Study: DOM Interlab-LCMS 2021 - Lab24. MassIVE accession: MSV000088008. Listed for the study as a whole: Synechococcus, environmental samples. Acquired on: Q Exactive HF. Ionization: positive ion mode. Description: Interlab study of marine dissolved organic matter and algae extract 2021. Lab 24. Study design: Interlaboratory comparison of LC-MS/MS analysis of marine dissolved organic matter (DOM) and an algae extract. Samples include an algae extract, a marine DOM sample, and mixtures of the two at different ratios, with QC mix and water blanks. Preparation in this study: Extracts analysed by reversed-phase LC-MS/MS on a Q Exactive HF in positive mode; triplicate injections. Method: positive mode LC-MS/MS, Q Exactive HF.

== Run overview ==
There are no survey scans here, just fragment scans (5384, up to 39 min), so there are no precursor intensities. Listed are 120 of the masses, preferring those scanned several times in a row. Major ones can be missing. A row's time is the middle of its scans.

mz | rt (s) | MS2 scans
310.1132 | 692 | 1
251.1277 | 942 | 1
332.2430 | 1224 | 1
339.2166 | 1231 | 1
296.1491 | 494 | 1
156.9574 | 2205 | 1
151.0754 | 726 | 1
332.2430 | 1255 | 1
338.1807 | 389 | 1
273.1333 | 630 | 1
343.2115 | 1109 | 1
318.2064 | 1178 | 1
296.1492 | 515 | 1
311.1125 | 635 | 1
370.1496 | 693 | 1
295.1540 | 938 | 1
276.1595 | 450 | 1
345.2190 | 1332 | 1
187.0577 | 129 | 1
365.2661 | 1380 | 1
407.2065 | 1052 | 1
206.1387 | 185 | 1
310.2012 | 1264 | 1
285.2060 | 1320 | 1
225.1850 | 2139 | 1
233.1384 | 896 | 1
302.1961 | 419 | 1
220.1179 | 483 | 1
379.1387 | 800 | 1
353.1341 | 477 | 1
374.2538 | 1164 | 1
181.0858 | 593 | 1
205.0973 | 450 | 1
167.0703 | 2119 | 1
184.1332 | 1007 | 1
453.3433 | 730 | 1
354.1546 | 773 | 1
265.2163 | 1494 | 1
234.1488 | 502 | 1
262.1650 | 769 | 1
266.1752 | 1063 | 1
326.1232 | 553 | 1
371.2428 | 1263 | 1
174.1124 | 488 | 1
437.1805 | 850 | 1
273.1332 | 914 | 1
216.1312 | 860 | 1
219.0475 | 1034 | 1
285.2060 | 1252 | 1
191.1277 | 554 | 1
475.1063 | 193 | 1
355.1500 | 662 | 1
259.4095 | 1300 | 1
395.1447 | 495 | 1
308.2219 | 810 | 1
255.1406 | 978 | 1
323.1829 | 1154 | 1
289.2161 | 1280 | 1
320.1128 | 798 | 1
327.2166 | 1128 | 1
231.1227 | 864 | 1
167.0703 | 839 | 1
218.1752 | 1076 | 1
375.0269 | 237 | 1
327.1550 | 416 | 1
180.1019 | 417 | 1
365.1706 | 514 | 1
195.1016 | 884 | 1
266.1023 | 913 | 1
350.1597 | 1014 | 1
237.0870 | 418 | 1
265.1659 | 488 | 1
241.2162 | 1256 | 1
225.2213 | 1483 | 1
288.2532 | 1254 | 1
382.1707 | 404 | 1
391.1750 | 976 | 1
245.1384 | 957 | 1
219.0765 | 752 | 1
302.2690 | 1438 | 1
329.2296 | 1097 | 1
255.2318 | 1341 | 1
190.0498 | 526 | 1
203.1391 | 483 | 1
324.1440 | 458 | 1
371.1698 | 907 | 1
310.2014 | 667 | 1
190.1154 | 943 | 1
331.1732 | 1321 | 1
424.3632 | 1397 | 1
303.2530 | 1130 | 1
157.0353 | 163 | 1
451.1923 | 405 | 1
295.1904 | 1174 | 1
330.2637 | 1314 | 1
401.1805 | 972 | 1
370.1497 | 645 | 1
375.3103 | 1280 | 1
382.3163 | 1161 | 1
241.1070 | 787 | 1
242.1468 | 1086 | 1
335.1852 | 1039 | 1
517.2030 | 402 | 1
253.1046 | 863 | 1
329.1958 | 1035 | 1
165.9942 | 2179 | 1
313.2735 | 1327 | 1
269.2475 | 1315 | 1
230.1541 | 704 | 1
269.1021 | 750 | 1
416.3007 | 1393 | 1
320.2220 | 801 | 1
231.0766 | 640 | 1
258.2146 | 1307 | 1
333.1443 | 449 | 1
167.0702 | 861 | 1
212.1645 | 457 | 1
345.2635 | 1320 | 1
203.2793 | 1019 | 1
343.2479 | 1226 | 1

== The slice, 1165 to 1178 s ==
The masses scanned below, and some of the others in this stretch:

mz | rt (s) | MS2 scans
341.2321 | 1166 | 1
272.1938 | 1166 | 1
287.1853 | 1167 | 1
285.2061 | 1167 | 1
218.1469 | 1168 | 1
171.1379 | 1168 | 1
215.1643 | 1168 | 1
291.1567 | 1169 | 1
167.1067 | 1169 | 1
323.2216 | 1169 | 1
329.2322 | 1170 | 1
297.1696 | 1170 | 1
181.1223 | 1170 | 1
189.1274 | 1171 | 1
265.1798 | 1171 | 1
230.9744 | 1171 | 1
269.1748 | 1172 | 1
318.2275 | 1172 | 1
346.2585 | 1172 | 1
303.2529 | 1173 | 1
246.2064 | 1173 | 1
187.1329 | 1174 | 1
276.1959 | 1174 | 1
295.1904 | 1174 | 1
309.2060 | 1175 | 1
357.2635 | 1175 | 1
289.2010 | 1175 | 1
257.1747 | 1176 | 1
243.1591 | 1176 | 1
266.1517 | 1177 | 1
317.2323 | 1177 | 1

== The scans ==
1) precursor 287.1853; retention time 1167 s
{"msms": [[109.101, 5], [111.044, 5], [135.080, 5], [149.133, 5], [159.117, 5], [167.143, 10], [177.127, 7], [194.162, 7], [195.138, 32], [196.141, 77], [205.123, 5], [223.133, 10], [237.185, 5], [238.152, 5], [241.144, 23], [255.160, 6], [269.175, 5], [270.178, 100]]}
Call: Likely formula C15H26O5 ([M+H]+, ion C15H27O5+). Some main peaks are unassigned, so the spectrum may be mixed.

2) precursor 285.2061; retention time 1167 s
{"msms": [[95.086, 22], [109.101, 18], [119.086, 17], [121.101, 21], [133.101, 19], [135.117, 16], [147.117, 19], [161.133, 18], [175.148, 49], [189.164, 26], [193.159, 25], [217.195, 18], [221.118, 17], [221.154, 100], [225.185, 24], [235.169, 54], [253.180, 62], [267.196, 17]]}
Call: Likely formula C16H28O4 ([M+H]+, ion C16H29O4+). (p = 0.84).
Annotated peaks: 95.086 C7H11+; 109.101 C8H13+; 119.086 C9H11+; 121.101 C9H13+; 133.101 C10H13+; 135.117 C10H15+; 147.117 C11H15+; 175.148 C13H19+; 189.164 C14H21+; 193.159 C13H21O+ (C3H8O3 lost); 221.154 C14H21O2+; 225.185 C14H25O2+ (C2H4O2 lost); 235.169 C15H23O2+; 253.180 C15H25O3+ (CH4O lost); 267.196 C16H27O3+ (H2O lost)

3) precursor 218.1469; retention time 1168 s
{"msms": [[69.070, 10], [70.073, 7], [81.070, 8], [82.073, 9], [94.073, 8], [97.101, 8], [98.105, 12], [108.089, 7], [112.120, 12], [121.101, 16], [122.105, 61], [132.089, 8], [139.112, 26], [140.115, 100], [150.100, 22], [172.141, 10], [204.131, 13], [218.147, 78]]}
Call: Ion formula C11H21O4+; adduct and structure open. What was isolated is the M+1 isotope of that ion.

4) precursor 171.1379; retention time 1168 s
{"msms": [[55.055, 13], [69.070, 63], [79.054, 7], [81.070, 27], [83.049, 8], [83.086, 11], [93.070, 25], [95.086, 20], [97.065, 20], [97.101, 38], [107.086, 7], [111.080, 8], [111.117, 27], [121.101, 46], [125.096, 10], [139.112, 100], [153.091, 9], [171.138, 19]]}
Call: Tentatively the lipid FA 9:1 methyl ester (C10H18O2, [M+H]+). (p = 0.51).
Annotated peaks: 55.055 C4H7+; 69.070 C5H9+; 79.054 C6H7+; 81.070 C6H9+ (C4H10O2 lost); 83.049 C5H7O+ (C5H12O lost); 83.086 C6H11+ (C4H8O2 lost); 93.070 C7H9+; 95.086 C7H11+ (C3H8O2 lost); 97.065 C6H9O+ (C4H10O lost); 97.101 C7H13+ (C3H6O2 lost); 107.086 C8H11+; 111.080 C7H11O+ (C3H8O lost); 111.117 C8H15+ (C2H4O2 lost); 121.101 C9H13+; 125.096 C8H13O+ (C2H6O lost); 139.112 C9H15O+ (CH4O lost); 171.138 C10H19O2+ precursor

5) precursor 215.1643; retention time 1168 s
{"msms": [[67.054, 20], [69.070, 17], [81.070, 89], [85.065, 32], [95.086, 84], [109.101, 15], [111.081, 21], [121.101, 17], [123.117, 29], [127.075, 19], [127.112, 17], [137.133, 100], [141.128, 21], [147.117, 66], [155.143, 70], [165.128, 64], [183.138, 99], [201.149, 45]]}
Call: Ion formula C12H23O3+; adduct and structure open. (p = 1.00).
Annotated peaks: 67.054 C5H7+; 69.070 C5H9+; 81.070 C6H9+; 85.065 C5H9O+; 95.086 C7H11+; 109.101 C8H13+; 111.081 C7H11O+; 121.101 C9H13+; 123.117 C9H15+ (C3H8O3 lost); 127.075 C7H11O2+ (C5H12O lost); 127.112 C8H15O+ (C4H8O2 lost); 137.133 C10H17+ (C2H6O3 lost); 141.128 C9H17O+ (C3H6O2 lost); 147.117 C11H15+; 155.143 C10H19O+ (C2H4O2 lost); 165.128 C11H17O+; 183.138 C11H19O2+ (CH4O lost); 201.149 C11H21O3+ (CH2 lost)

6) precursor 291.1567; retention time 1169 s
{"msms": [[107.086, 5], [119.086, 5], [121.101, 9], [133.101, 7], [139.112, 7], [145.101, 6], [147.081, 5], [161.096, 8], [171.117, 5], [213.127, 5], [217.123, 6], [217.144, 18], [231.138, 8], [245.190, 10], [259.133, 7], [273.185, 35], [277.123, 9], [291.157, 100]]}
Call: Tentative composition C15H24NaO4+. Another ion of the same compound would help confirm this. (p = 0.75).
Annotated peaks: 107.086 C8H11+; 119.086 C9H11+; 121.101 C9H13+; 133.101 C10H13+; 139.112 C9H15O+; 145.101 C11H13+; 147.081 C10H11O+; 161.096 C11H13O+; 171.117 C13H15+; 213.127 C15H17O+; 217.123 C14H17O2+; 217.144 C11H21O4+ (C4H3Na lost); 231.138 C15H19O2+; 291.157 C15H24NaO4+ precursor

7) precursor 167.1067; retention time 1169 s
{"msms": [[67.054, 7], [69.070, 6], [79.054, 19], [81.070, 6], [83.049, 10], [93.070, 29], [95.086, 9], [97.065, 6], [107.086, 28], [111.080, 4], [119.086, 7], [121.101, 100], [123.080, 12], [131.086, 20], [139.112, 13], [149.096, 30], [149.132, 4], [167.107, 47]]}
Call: Ion formula C10H15O2+; adduct and structure open. (p = 1.00).
Annotated peaks: 67.054 C5H7+; 69.070 C5H9+ (C5H6O2 lost); 79.054 C6H7+ (C4H8O2 lost); 81.070 C6H9+ (C4H6O2 lost); 83.049 C5H7O+ (C5H8O lost); 93.070 C7H9+ (C3H6O2 lost); 95.086 C7H11+ (C3H4O2 lost); 97.065 C6H9O+ (C4H6O lost); 107.086 C8H11+ (C2H4O2 lost); 119.086 C9H11+ (CH4O2 lost); 121.101 C9H13+ (CH2O2 lost); 123.080 C8H11O+ (C2H4O lost); 131.086 C10H11+ (2 H2O lost); 139.112 C9H15O+ (CO lost); 149.096 C10H13O+ (H2O lost); 167.107 C10H15O2+ precursor

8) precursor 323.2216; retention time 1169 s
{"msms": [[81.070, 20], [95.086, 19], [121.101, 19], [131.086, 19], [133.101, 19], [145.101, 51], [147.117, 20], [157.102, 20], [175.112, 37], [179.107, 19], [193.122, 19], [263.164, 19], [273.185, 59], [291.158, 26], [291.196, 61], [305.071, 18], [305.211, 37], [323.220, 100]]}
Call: Ion formula C19H31O4+; adduct and structure open. (p = 1.00).
Annotated peaks: 81.070 C6H9+; 95.086 C7H11+; 121.101 C9H13+; 131.086 C10H11+; 133.101 C10H13+; 145.101 C11H13+; 147.117 C11H15+; 157.102 C12H13+; 175.112 C12H15O+; 179.107 C11H15O2+; 193.122 C12H17O2+; 263.164 C16H23O3+ (C3H8O lost); 273.185 C18H25O2+; 291.196 C18H27O3+ (CH4O lost); 305.211 C19H29O3+ (H2O lost); 323.220 C19H31O4+ precursor

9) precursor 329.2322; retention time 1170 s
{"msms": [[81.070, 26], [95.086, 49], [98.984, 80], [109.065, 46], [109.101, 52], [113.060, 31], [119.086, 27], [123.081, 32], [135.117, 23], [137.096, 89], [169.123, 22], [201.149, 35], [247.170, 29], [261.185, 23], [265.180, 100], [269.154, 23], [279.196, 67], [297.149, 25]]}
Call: Likely formula C18H32O5 ([M+H]+, ion C18H33O5+). (p = 0.84).
Annotated peaks: 81.070 C6H9+; 95.086 C7H11+; 109.065 C7H9O+; 109.101 C8H13+; 113.060 C6H9O2+; 119.086 C9H11+; 123.081 C8H11O+; 135.117 C10H15+; 137.096 C9H13O+; 169.123 C10H17O2+; 201.149 C11H21O3+; 247.170 C16H23O2+; 261.185 C17H25O2+; 265.180 C16H25O3+; 279.196 C17H27O3+

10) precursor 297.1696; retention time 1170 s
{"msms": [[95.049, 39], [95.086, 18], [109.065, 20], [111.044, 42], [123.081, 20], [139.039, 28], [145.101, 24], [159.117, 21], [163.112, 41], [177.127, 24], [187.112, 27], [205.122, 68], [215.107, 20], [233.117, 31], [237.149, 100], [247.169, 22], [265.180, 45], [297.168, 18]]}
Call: Ion formula C16H25O5+; adduct and structure open. (p = 0.96).
Annotated peaks: 95.049 C6H7O+; 95.086 C7H11+; 109.065 C7H9O+; 111.044 C6H7O2+; 123.081 C8H11O+; 139.039 C7H7O3+; 145.101 C11H13+; 159.117 C12H15+; 163.112 C11H15O+; 177.127 C12H17O+; 187.112 C13H15O+; 205.122 C13H17O2+ (C3H8O3 lost); 215.107 C14H15O2+; 233.117 C14H17O3+; 237.149 C14H21O3+ (C2H4O2 lost); 297.168 C16H25O5+ precursor

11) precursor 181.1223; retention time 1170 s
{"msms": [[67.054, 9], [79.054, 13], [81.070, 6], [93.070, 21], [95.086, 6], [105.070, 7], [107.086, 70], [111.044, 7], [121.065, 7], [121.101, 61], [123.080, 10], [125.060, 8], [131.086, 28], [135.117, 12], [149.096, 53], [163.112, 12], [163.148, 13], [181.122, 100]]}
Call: Ion formula C11H17O2+; adduct and structure open. (p = 1.00).
Annotated peaks: 67.054 C5H7+; 79.054 C6H7+; 81.070 C6H9+; 93.070 C7H9+ (C4H8O2 lost); 95.086 C7H11+ (C4H6O2 lost); 105.070 C8H9+ (C3H8O2 lost); 107.086 C8H11+ (C3H6O2 lost); 111.044 C6H7O2+ (C5H10 lost); 121.065 C8H9O+ (C3H8O lost); 121.101 C9H13+ (C2H4O2 lost); 123.080 C8H11O+ (C3H6O lost); 125.060 C7H9O2+ (C4H8 lost); 131.086 C10H11+; 135.117 C10H15+ (CH2O2 lost); 149.096 C10H13O+ (CH4O lost); 163.112 C11H15O+ (H2O lost); 181.122 C11H17O2+ precursor

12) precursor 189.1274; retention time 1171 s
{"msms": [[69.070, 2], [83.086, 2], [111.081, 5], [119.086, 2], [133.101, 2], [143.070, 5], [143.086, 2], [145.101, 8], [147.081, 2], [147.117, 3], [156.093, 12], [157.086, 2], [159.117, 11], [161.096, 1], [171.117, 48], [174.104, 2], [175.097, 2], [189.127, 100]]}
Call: Ion formula C13H17O+; adduct and structure open. (p = 1.00).
Annotated peaks: 69.070 C5H9+; 83.086 C6H11+; 111.081 C7H11O+ (C6H6 lost); 119.086 C9H11+ (C4H6O lost); 133.101 C10H13+ (C3H4O lost); 143.086 C11H11+ (C2H6O lost); 145.101 C11H13+ (C2H4O lost); 147.081 C10H11O+ (C3H6 lost); 147.117 C11H15+ (C2H2O lost); 156.093 C12H12+•; 159.117 C12H15+ (CH2O lost); 171.117 C13H15+ (H2O lost); 189.127 C13H17O+ precursor

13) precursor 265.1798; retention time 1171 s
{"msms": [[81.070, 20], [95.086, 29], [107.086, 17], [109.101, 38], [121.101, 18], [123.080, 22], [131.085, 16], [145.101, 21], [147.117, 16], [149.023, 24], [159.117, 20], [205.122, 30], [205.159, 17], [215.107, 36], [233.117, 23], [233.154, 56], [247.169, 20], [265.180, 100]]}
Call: Ion formula C16H25O3+; adduct and structure open. (p = 1.00).
Annotated peaks: 81.070 C6H9+; 95.086 C7H11+; 107.086 C8H11+; 109.101 C8H13+; 121.101 C9H13+; 123.080 C8H11O+; 131.085 C10H11+; 145.101 C11H13+; 147.117 C11H15+; 159.117 C12H15+; 205.122 C13H17O2+ (C3H8O lost); 205.159 C14H21O+ (C2H4O2 lost); 233.154 C15H21O2+ (CH4O lost); 247.169 C16H23O2+ (H2O lost); 265.180 C16H25O3+ precursor

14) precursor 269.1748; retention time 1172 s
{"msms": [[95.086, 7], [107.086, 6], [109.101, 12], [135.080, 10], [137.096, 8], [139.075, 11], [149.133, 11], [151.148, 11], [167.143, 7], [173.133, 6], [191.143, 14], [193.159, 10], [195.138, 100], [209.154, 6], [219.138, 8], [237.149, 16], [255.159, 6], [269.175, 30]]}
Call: Ion formula C15H25O4+; adduct and structure open. (p = 1.00).
Annotated peaks: 95.086 C7H11+; 107.086 C8H11+; 109.101 C8H13+; 135.080 C9H11O+; 137.096 C9H13O+; 139.075 C8H11O2+; 149.133 C11H17+; 151.148 C11H19+; 167.143 C11H19O+; 173.133 C13H17+; 191.143 C13H19O+ (C2H6O3 lost); 193.159 C13H21O+ (C2H4O3 lost); 195.138 C12H19O2+ (C3H6O2 lost); 209.154 C13H21O2+ (C2H4O2 lost); 219.138 C14H19O2+; 237.149 C14H21O3+ (CH4O lost); 255.159 C14H23O4+ (CH2 lost); 269.175 C15H25O4+ precursor

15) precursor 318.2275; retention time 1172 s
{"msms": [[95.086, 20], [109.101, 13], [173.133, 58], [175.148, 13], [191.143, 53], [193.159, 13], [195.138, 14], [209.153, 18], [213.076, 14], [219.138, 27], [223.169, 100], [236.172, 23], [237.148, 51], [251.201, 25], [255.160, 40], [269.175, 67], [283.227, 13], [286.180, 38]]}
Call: Likely formula C16H28O5 ([M+NH4]+, ion C16H32NO5+). (p = 0.93).
Annotated peaks: 95.086 C7H11+; 109.101 C8H13+; 173.133 C13H17+; 175.148 C13H19+; 191.143 C13H19O+; 193.159 C13H21O+; 209.153 C13H21O2+; 219.138 C14H19O2+; 223.169 C14H23O2+; 237.148 C14H21O3+; 255.160 C14H23O4+; 269.175 C15H25O4+

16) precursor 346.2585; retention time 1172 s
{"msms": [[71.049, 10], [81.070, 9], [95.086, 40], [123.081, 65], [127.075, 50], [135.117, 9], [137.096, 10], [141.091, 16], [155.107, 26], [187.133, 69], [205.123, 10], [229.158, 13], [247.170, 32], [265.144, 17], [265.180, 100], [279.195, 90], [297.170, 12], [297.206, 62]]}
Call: Appears at about the same time as scan 9, and together they fit one molecule, C18H32O5, as [M+H]+ there and [M+NH4]+ here. So this ion is probably C18H36NO5+.
Annotated peaks: 71.049 C4H7O+; 81.070 C6H9+; 95.086 C7H11+; 123.081 C8H11O+; 127.075 C7H11O2+; 135.117 C10H15+; 137.096 C9H13O+; 141.091 C8H13O2+; 155.107 C9H15O2+; 187.133 C10H19O3+; 229.158 C16H21O+; 247.170 C16H23O2+; 265.180 C16H25O3+; 279.195 C17H27O3+; 297.206 C17H29O4+

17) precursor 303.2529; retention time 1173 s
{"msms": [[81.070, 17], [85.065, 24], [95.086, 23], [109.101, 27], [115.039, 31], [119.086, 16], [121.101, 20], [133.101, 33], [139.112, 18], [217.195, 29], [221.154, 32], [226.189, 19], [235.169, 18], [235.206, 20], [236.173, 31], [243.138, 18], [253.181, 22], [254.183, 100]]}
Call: Tentative composition C17H35O4+. (p = 0.56).
Annotated peaks: 81.070 C6H9+; 85.065 C5H9O+; 95.086 C7H11+; 109.101 C8H13+; 115.039 C5H7O3+; 119.086 C9H11+; 121.101 C9H13+; 133.101 C10H13+; 139.112 C9H15O+; 217.195 C16H25+; 235.206 C16H27O+

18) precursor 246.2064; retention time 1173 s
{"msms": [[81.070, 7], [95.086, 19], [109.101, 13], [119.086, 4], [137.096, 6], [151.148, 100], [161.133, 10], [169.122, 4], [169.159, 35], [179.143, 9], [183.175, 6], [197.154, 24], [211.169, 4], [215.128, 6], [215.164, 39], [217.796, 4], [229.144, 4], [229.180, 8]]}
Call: Ion formula C13H28NO3+; adduct and structure open. (p = 1.00).
Annotated peaks: 81.070 C6H9+; 95.086 C7H11+; 109.101 C8H13+; 119.086 C9H11+; 151.148 C11H19+; 161.133 C12H17+; 169.159 C11H21O+ (C2H7NO2 lost); 179.143 C12H19O+; 183.175 C12H23O+ (CH5NO2 lost); 197.154 C12H21O2+; 215.164 C12H23O3+ (CH5N lost); 229.180 C13H25O3+ (NH3 lost)

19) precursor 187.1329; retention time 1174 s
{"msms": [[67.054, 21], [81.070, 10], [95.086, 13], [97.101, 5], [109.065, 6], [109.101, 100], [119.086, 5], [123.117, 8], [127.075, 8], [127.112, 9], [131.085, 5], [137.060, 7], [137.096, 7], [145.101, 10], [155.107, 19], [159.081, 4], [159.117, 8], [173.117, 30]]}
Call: Likely formula C10H18O3 ([M+H]+, ion C10H19O3+). (p = 0.95).
Chance of each structure for C10H18O3 [M+H]+: Methyl 9-oxononanoate, COC(=O)CCCCCCCC=O (17%); other (83%)
Annotated peaks: 67.054 C5H7+; 81.070 C6H9+; 95.086 C7H11+ (C3H8O3 lost); 97.101 C7H13+ (C3H6O3 lost); 109.065 C7H9O+; 109.101 C8H13+ (C2H6O3 lost); 119.086 C9H11+; 123.117 C9H15+ (CH2O2 + H2O lost); 127.075 C7H11O2+ (C3H8O lost); 127.112 C8H15O+ (C2H4O2 lost); 137.096 C9H13O+; 155.107 C9H15O2+ (CH4O lost); 173.117 C9H17O3+ (CH2 lost)

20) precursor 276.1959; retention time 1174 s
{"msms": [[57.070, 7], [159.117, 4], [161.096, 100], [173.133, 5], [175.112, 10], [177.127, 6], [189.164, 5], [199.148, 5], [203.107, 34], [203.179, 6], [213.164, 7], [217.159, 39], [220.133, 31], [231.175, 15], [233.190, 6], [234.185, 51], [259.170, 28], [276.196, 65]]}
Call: Ion formula C17H26NO2+; adduct and structure open. (p = 0.98).
Annotated peaks: 57.070 C4H9+; 161.096 C11H13O+; 173.133 C13H17+; 175.112 C12H15O+; 177.127 C12H17O+ (C5H9NO lost); 189.164 C14H21+ (C3H5NO2 lost); 199.148 C15H19+ (C2H7NO2 lost); 203.107 C13H15O2+ (C4H11N lost); 203.179 C15H23+ (C2H3NO2 lost); 213.164 C16H21+ (CH5NO2 lost); 217.159 C15H21O+ (C2H5NO lost); 220.133 C13H18NO2+ (C4H8 lost); 231.175 C16H23O+ (CH3NO lost); 233.190 C16H25O+ (HNCO lost); 234.185 C15H24NO+ (C2H2O lost); 259.170 C17H23O2+ (NH3 lost); 276.196 C17H26NO2+ precursor

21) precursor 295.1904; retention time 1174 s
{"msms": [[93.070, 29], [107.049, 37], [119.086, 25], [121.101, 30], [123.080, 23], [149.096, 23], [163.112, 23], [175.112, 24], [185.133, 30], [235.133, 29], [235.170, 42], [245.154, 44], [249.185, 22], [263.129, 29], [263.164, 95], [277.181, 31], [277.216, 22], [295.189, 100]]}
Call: Ion formula C17H27O4+; adduct and structure open. (p = 1.00).
Annotated peaks: 93.070 C7H9+; 107.049 C7H7O+; 119.086 C9H11+; 121.101 C9H13+; 123.080 C8H11O+; 149.096 C10H13O+; 163.112 C11H15O+; 175.112 C12H15O+; 185.133 C14H17+; 235.133 C14H19O3+ (C3H8O lost); 235.170 C15H23O2+ (C2H4O2 lost); 245.154 C16H21O2+; 249.185 C16H25O2+ (CH2O2 lost); 263.164 C16H23O3+ (CH4O lost); 277.181 C17H25O3+ (H2O lost); 295.189 C17H27O4+ precursor

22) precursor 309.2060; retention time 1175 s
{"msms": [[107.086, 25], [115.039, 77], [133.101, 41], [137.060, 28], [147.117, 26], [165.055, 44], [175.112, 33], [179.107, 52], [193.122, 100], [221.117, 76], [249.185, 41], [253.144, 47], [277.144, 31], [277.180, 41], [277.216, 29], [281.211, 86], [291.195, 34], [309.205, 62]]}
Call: Ion formula C18H29O4+; adduct and structure open. (p = 1.00).
Annotated peaks: 107.086 C8H11+; 115.039 C5H7O3+; 133.101 C10H13+; 137.060 C8H9O2+; 147.117 C11H15+; 165.055 C9H9O3+; 175.112 C12H15O+; 179.107 C11H15O2+; 193.122 C12H17O2+; 221.117 C13H17O3+ (C5H12O lost); 249.185 C16H25O2+ (C2H4O2 lost); 253.144 C14H21O4+ (C4H8 lost); 277.180 C17H25O3+ (CH4O lost); 281.211 C17H29O3+ (CO lost); 291.195 C18H27O3+ (H2O lost); 309.205 C18H29O4+ precursor

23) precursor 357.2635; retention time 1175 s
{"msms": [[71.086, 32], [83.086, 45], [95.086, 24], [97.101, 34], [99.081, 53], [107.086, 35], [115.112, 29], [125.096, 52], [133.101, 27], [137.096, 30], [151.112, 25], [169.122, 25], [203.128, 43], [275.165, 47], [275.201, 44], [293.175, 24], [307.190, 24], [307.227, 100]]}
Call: Likely formula C20H36O5 ([M+H]+, ion C20H37O5+). (p = 0.96).
Annotated peaks: 71.086 C5H11+; 83.086 C6H11+; 95.086 C7H11+; 97.101 C7H13+; 99.081 C6H11O+; 107.086 C8H11+; 115.112 C7H15O+; 125.096 C8H13O+; 133.101 C10H13+; 137.096 C9H13O+; 151.112 C10H15O+; 169.122 C10H17O2+; 203.128 C10H19O4+; 275.201 C18H27O2+; 307.227 C19H31O3+

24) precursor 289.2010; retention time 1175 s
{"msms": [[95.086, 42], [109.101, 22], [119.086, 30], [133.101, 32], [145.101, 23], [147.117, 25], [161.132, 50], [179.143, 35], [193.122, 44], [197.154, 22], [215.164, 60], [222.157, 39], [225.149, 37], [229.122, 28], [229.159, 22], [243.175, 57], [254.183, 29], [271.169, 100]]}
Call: Ion formula C15H29O5+; adduct and structure open. Another ion of the same compound would help confirm this. (p = 0.98).
Annotated peaks: 95.086 C7H11+; 109.101 C8H13+; 119.086 C9H11+; 133.101 C10H13+; 145.101 C11H13+; 147.117 C11H15+; 161.132 C12H17+; 179.143 C12H19O+; 193.122 C12H17O2+; 197.154 C12H21O2+ (C3H8O3 lost); 215.164 C12H23O3+ (C3H6O2 lost); 225.149 C13H21O3+

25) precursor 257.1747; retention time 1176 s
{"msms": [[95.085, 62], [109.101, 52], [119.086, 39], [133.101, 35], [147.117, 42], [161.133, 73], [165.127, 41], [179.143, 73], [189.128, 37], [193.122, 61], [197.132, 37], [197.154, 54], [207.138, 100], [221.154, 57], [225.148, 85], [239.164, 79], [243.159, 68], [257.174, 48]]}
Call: Ion formula C14H25O4+; adduct and structure open. (p = 1.00).
Annotated peaks: 95.085 C7H11+; 109.101 C8H13+; 119.086 C9H11+; 133.101 C10H13+; 147.117 C11H15+; 161.133 C12H17+; 165.127 C11H17O+ (C3H8O3 lost); 179.143 C12H19O+ (C2H6O3 lost); 189.128 C13H17O+; 193.122 C12H17O2+; 197.154 C12H21O2+ (C2H4O2 lost); 207.138 C13H19O2+; 221.154 C14H21O2+ (2 H2O lost); 225.148 C13H21O3+ (CH4O lost); 239.164 C14H23O3+ (H2O lost); 243.159 C13H23O4+ (CH2 lost); 257.174 C14H25O4+ precursor

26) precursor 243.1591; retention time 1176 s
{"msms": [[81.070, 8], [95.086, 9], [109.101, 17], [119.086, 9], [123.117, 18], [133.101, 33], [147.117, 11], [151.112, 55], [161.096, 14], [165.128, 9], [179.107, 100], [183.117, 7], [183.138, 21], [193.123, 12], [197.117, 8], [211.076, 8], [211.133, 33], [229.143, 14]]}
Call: Ion formula C13H23O4+; adduct and structure open. (p = 1.00).
Annotated peaks: 81.070 C6H9+; 95.086 C7H11+; 109.101 C8H13+; 119.086 C9H11+; 123.117 C9H15+; 133.101 C10H13+; 147.117 C11H15+; 151.112 C10H15O+ (C3H8O3 lost); 161.096 C11H13O+; 165.128 C11H17O+ (C2H6O3 lost); 179.107 C11H15O2+; 183.138 C11H19O2+ (C2H4O2 lost); 193.123 C12H17O2+; 197.117 C11H17O3+ (C2H6O lost); 211.133 C12H19O3+ (CH4O lost); 229.143 C12H21O4+ (CH2 lost)

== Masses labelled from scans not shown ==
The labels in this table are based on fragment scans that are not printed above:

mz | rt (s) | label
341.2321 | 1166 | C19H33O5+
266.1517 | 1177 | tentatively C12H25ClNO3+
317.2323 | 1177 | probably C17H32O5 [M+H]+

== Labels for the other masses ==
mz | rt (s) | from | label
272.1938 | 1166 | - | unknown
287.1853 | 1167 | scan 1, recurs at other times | probably C15H26O5 [M+H]+ (the spectrum may be mixed) (perhaps background, or a peak's tail)
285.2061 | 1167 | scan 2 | probably C16H28O4 [M+H]+
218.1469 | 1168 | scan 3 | perhaps an isotope peak of C11H21O4+
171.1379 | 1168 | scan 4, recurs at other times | tentatively FA 9:1 methyl ester, C10H18O2 [M+H]+ (perhaps background, or a peak's tail)
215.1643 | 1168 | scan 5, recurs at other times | C12H23O3+ (perhaps background, or a peak's tail)
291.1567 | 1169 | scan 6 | tentatively C15H24NaO4+
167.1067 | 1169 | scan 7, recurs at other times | C10H15O2+ (perhaps background, or a peak's tail)
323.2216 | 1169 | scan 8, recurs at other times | C19H31O4+ (perhaps background, or a peak's tail)
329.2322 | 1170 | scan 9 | probably C18H32O5 [M+H]+
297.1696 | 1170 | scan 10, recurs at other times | C16H25O5+ (perhaps background, or a peak's tail)
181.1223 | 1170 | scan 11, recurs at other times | C11H17O2+ (perhaps background, or a peak's tail)
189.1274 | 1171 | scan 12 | C13H17O+
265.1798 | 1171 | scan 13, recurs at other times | C16H25O3+ (perhaps background, or a peak's tail)
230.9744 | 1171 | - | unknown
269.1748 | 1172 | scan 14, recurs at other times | C15H25O4+ (perhaps background, or a peak's tail)
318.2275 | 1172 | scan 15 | probably C16H28O5 [M+NH4]+
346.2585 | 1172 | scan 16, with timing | probably [M+NH4]+ of the molecule that gives 329.2322 (C18H32O5)
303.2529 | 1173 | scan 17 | tentatively C17H35O4+
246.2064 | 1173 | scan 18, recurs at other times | C13H28NO3+ (perhaps background, or a peak's tail)
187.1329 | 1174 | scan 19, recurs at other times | probably C10H18O3 [M+H]+ (perhaps background, or a peak's tail)
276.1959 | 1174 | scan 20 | C17H26NO2+
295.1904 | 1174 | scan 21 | C17H27O4+
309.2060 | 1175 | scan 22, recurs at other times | C18H29O4+ (perhaps background, or a peak's tail)
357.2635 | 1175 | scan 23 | probably C20H36O5 [M+H]+
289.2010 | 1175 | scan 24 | probably C15H29O5+
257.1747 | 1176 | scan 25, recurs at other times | C14H25O4+ (perhaps background, or a peak's tail)
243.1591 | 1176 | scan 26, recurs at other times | C13H23O4+ (perhaps background, or a peak's tail)

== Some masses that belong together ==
- At 1170 s, 2 masses probably come from one molecule, C18H32O5: 329.2322 [M+H]+ and 346.2585 [M+NH4]+.